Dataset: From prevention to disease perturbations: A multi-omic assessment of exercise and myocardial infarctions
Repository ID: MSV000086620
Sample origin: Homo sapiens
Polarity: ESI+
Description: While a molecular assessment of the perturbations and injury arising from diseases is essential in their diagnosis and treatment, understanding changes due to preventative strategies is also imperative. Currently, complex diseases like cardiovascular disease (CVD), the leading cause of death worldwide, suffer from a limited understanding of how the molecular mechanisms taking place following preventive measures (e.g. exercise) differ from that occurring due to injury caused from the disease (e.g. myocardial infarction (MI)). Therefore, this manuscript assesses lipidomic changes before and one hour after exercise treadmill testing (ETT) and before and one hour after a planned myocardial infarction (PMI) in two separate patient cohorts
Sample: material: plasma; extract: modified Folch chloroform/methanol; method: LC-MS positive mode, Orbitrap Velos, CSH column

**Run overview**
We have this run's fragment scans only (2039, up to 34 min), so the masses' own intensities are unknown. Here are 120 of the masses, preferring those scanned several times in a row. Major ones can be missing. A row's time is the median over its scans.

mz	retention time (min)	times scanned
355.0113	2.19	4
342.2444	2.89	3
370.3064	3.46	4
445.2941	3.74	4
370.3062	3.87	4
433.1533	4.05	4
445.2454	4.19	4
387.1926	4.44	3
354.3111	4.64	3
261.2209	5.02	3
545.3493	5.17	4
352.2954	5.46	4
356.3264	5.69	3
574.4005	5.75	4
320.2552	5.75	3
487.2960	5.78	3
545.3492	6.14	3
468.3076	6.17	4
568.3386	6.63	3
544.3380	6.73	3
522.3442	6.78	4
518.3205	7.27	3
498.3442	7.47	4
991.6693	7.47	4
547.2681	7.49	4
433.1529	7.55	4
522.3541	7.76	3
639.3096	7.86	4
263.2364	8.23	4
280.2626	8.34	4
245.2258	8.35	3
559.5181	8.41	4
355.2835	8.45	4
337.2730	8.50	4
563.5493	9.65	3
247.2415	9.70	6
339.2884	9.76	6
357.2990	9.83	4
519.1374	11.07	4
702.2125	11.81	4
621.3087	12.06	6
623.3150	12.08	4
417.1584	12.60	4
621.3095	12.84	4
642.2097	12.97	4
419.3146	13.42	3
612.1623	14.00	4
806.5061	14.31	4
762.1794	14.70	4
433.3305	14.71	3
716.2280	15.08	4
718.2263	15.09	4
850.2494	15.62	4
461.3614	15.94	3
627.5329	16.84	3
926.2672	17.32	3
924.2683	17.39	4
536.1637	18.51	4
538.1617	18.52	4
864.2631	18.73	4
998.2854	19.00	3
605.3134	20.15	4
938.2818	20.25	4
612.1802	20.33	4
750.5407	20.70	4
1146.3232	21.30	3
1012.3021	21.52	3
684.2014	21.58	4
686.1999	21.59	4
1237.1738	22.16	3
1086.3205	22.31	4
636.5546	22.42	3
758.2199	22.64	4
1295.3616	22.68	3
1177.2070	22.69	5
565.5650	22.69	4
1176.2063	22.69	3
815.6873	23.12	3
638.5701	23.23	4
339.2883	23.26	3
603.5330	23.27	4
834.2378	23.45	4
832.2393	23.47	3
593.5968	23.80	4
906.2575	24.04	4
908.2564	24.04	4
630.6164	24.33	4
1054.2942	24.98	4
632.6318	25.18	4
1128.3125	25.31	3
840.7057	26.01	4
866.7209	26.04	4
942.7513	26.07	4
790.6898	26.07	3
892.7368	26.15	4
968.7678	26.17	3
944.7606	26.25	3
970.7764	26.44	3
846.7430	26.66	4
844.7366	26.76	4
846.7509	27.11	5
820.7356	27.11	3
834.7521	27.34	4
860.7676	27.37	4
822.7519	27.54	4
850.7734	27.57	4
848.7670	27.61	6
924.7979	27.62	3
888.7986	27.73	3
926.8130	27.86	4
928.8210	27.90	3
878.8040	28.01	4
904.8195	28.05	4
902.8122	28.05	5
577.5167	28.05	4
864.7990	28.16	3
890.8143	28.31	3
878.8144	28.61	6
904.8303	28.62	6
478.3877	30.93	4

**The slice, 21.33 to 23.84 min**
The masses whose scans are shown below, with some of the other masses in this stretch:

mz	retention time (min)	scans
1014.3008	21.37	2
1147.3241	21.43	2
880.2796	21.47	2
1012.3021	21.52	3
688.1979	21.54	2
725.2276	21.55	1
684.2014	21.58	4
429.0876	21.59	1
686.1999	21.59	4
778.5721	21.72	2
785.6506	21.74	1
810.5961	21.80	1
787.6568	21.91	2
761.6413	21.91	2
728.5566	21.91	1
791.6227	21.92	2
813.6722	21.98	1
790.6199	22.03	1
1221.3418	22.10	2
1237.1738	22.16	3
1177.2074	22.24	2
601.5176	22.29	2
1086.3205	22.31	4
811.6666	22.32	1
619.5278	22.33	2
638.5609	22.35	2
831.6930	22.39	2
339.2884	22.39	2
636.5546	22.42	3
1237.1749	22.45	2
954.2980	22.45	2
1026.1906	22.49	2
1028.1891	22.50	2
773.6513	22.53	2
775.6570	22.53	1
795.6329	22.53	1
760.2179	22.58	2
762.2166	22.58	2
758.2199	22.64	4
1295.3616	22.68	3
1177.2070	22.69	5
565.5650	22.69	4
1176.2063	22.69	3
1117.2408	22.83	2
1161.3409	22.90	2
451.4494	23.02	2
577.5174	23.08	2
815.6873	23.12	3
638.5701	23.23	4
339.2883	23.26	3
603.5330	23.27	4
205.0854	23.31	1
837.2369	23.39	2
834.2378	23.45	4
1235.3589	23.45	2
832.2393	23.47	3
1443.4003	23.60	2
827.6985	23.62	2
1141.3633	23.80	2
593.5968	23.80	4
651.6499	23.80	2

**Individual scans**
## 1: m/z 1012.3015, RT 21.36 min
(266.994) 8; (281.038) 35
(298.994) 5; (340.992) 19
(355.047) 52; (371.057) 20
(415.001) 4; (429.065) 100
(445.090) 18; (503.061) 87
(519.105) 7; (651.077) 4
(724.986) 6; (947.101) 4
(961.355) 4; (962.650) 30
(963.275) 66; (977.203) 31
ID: Likely siloxane background ion. A better scan would help confirm this.

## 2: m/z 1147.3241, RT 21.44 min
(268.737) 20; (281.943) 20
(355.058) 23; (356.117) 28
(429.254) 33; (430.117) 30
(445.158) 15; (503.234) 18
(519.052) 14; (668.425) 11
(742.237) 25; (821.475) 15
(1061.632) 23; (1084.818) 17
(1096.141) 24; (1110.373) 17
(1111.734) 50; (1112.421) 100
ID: Ion formula probably C54H60NaO26+. Some main peaks are unassigned, so the spectrum may be mixed.

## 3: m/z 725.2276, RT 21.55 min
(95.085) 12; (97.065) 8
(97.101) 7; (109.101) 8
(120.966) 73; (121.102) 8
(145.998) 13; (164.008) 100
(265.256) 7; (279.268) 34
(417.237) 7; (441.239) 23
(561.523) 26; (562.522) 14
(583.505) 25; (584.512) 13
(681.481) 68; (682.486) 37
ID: Fragments with one fitting formula: 109.101 C8H13+, 97.101 C7H13+, 97.065 C6H9O+, 95.085 C7H11+.

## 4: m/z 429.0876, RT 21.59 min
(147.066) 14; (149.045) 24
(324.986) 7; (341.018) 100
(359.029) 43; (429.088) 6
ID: Likely siloxane background ion.

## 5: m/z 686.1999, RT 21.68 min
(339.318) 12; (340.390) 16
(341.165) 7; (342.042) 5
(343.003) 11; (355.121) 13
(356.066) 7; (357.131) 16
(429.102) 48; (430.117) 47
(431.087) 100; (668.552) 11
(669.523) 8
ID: Likely siloxane background ion. A better scan would help confirm this.

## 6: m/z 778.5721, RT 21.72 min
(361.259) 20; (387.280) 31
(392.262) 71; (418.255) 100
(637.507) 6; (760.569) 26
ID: Ion formula C45H81NO7P+; adduct and structure open. A better scan would help confirm this.

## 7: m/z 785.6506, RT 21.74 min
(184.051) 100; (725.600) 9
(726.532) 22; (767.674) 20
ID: Likely the lipid SM 40:2;O2 (C45H89N2O6P, [M+H]+). A better scan would help confirm this.
Peak assignments:
m/z 184.051 C12H8O2+•

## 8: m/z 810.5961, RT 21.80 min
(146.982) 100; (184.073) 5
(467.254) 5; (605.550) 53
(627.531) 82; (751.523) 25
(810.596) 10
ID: Ion formula C44H86NNaO8P+; adduct and structure open. A better scan would help confirm this.
Peak assignments:
m/z 810.596 C44H86NNaO8P+ (precursor)
m/z 751.523 C41H77NaO8P+ (loss of C3H9N)
m/z 627.531 C39H72NaO4+ (loss of C5H14NO4P)
m/z 605.550 C39H73O4+
m/z 467.254 C23H41NaO6P+
m/z 146.982 C2H5NaO4P+

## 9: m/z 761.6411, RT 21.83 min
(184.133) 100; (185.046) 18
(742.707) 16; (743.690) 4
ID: A weak lead: SM 38:1;O2, C43H87N2O6P, [M+H]+. What was isolated is the M+2 isotope of that ion.

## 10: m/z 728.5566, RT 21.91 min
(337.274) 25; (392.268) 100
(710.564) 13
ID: Ion formula probably C41H79NO7P+. Likely class: Glycerophospholipids. A better scan would help confirm this.
Peak assignments:
m/z 337.274 C21H37O3+

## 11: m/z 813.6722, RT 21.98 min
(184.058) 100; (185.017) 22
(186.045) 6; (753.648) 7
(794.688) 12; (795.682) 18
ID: Ion formula probably C47H92N2O6P+. What was isolated is the M+2 isotope of that ion.

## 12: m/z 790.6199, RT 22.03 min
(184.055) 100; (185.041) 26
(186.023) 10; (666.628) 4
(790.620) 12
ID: Ion formula probably C44H87NO8P+. What was isolated is the M+2 isotope of that ion.

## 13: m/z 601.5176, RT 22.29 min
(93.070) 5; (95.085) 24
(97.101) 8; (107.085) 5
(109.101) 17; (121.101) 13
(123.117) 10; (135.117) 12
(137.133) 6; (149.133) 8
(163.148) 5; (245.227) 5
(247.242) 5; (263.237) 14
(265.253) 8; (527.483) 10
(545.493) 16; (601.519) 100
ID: Ion formula probably C39H69O4+.
Peak assignments:
m/z 601.519 C39H69O4+ (precursor)
m/z 545.493 C36H65O3+ (loss of C3H4O)
m/z 527.483 C36H63O2+ (loss of C3H6O2)
m/z 265.253 C18H33O+
m/z 263.237 C18H31O+
m/z 247.242 C18H31+
m/z 245.227 C18H29+
m/z 163.148 C12H19+
m/z 149.133 C11H17+
m/z 137.133 C10H17+
m/z 135.117 C10H15+
m/z 123.117 C9H15+
m/z 121.101 C9H13+
m/z 109.101 C8H13+
m/z 107.085 C8H11+
m/z 97.101 C7H13+
m/z 95.085 C7H11+
m/z 93.070 C7H9+

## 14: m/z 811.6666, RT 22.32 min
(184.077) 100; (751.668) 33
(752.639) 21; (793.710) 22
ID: Ion formula probably C47H92N2O6P+. A better scan would help confirm this.

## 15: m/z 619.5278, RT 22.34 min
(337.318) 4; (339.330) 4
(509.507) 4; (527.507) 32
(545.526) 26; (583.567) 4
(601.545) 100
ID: Likely inorganic or metal-containing ion.

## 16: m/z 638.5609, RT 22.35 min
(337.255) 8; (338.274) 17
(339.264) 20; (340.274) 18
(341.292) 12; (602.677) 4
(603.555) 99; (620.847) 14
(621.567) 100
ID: Ion formula probably C39H74NO5+. What was isolated is the M+2 isotope of that ion.

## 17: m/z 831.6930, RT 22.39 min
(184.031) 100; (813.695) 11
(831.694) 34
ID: C47H96N2O7P+; most likely C47H95N2O7P as [M+H]+. No structure assigned. A better scan would help confirm this.

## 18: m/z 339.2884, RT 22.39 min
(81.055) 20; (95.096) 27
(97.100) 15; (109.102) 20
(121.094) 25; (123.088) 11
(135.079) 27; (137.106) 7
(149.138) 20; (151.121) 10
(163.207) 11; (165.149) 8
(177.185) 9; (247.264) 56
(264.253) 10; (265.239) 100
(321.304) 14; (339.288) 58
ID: Ion formula C21H39O3+; adduct and structure open. A better scan would help confirm this. Some main peaks are unassigned, so the spectrum may be mixed.

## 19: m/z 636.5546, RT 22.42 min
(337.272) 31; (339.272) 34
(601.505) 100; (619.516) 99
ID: Ion formula probably C39H74NO5+. A better scan would help confirm this.

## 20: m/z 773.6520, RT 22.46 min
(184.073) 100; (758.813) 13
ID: Fragments are those of a sphingomyelin. Mass fits SM 39:1;O2, C44H89N2O6P, as [M+H]+.
Peak assignments:
m/z 184.073 C5H15NO4P+

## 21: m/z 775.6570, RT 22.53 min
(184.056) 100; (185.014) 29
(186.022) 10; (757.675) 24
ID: Ion formula probably C44H90N2O6P+. What was isolated is the M+2 isotope of that ion.

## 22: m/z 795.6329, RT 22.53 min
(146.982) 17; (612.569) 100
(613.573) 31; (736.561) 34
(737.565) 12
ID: Appears at about the same time as scan 20, and together they fit one molecule, C44H89N2O6P, as [M+H]+ there and [M+Na]+ here. The ion is then C44H89N2NaO6P+.
Peak assignments:
m/z 736.561 C41H80NNaO6P+ (loss of C3H9N)
m/z 146.982 C2H5NaO4P+

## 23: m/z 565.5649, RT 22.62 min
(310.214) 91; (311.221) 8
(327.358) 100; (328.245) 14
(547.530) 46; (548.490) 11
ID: Ion formula C36H73N2O2+; adduct and structure open. A better scan would help confirm this.

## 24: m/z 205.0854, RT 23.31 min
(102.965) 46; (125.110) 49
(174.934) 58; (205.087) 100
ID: Ion formula probably C12H13O3+.

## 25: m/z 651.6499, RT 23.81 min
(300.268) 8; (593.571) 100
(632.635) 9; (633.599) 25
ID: Likely inorganic or metal-containing ion. A better scan would help confirm this.

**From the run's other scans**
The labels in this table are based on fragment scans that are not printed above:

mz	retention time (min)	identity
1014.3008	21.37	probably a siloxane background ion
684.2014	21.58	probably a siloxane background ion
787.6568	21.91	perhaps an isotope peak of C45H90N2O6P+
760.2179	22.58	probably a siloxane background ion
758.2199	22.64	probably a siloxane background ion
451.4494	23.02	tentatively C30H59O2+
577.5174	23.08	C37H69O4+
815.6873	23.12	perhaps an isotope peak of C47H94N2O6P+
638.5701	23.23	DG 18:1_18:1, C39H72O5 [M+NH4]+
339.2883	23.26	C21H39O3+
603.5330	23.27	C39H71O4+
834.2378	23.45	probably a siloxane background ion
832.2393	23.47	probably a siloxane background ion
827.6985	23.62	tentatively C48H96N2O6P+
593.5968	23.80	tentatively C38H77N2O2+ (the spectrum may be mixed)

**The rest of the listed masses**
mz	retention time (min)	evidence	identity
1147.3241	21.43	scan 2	tentatively C54H60NaO26+ (the spectrum may be mixed)
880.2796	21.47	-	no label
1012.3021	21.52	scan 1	probably a siloxane background ion
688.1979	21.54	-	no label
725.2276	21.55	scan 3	no label
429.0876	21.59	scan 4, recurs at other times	probably a siloxane background ion (perhaps background, or a peak's tail)
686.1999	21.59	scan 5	probably a siloxane background ion
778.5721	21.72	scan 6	probably C45H81NO7P+
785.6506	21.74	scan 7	likely SM 40:2;O2, C45H89N2O6P [M+H]+
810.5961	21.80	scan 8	probably C44H86NNaO8P+
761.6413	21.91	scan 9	perhaps an isotope peak of C43H88N2O6P+
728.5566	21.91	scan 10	tentatively C41H79NO7P+
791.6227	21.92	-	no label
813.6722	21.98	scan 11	perhaps an isotope peak of C47H92N2O6P+
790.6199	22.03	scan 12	perhaps an isotope peak of C44H87NO8P+
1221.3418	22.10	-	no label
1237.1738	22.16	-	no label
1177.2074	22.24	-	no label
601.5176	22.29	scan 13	tentatively C39H69O4+
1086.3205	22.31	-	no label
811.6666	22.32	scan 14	tentatively C47H92N2O6P+
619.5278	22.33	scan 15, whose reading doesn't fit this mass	no label
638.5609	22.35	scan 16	perhaps an isotope peak of C39H74NO5+
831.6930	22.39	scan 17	probably C47H95N2O7P [M+H]+
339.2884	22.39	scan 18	probably C21H39O3+ (the spectrum may be mixed)
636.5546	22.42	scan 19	tentatively C39H74NO5+
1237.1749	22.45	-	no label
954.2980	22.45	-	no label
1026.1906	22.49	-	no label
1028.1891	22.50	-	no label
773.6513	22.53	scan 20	SM 39:1;O2, C44H89N2O6P [M+H]+
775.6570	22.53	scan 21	perhaps an isotope peak of C44H90N2O6P+
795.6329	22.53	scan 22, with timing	probably [M+Na]+ of the molecule that gives 773.6513 (SM 39:1;O2)
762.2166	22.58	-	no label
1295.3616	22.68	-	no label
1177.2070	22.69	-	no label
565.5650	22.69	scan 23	probably C36H73N2O2+
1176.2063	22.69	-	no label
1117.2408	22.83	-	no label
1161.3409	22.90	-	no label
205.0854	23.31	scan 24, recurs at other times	tentatively C12H13O3+ (perhaps background, or a peak's tail)
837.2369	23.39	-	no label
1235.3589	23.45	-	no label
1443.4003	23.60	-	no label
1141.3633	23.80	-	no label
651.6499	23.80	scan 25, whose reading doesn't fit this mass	no label

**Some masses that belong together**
- At 22.53 min, 2 masses probably come from one molecule, SM 39:1;O2 (C44H89N2O6P): 773.6513 [M+H]+ and 795.6329 [M+Na]+.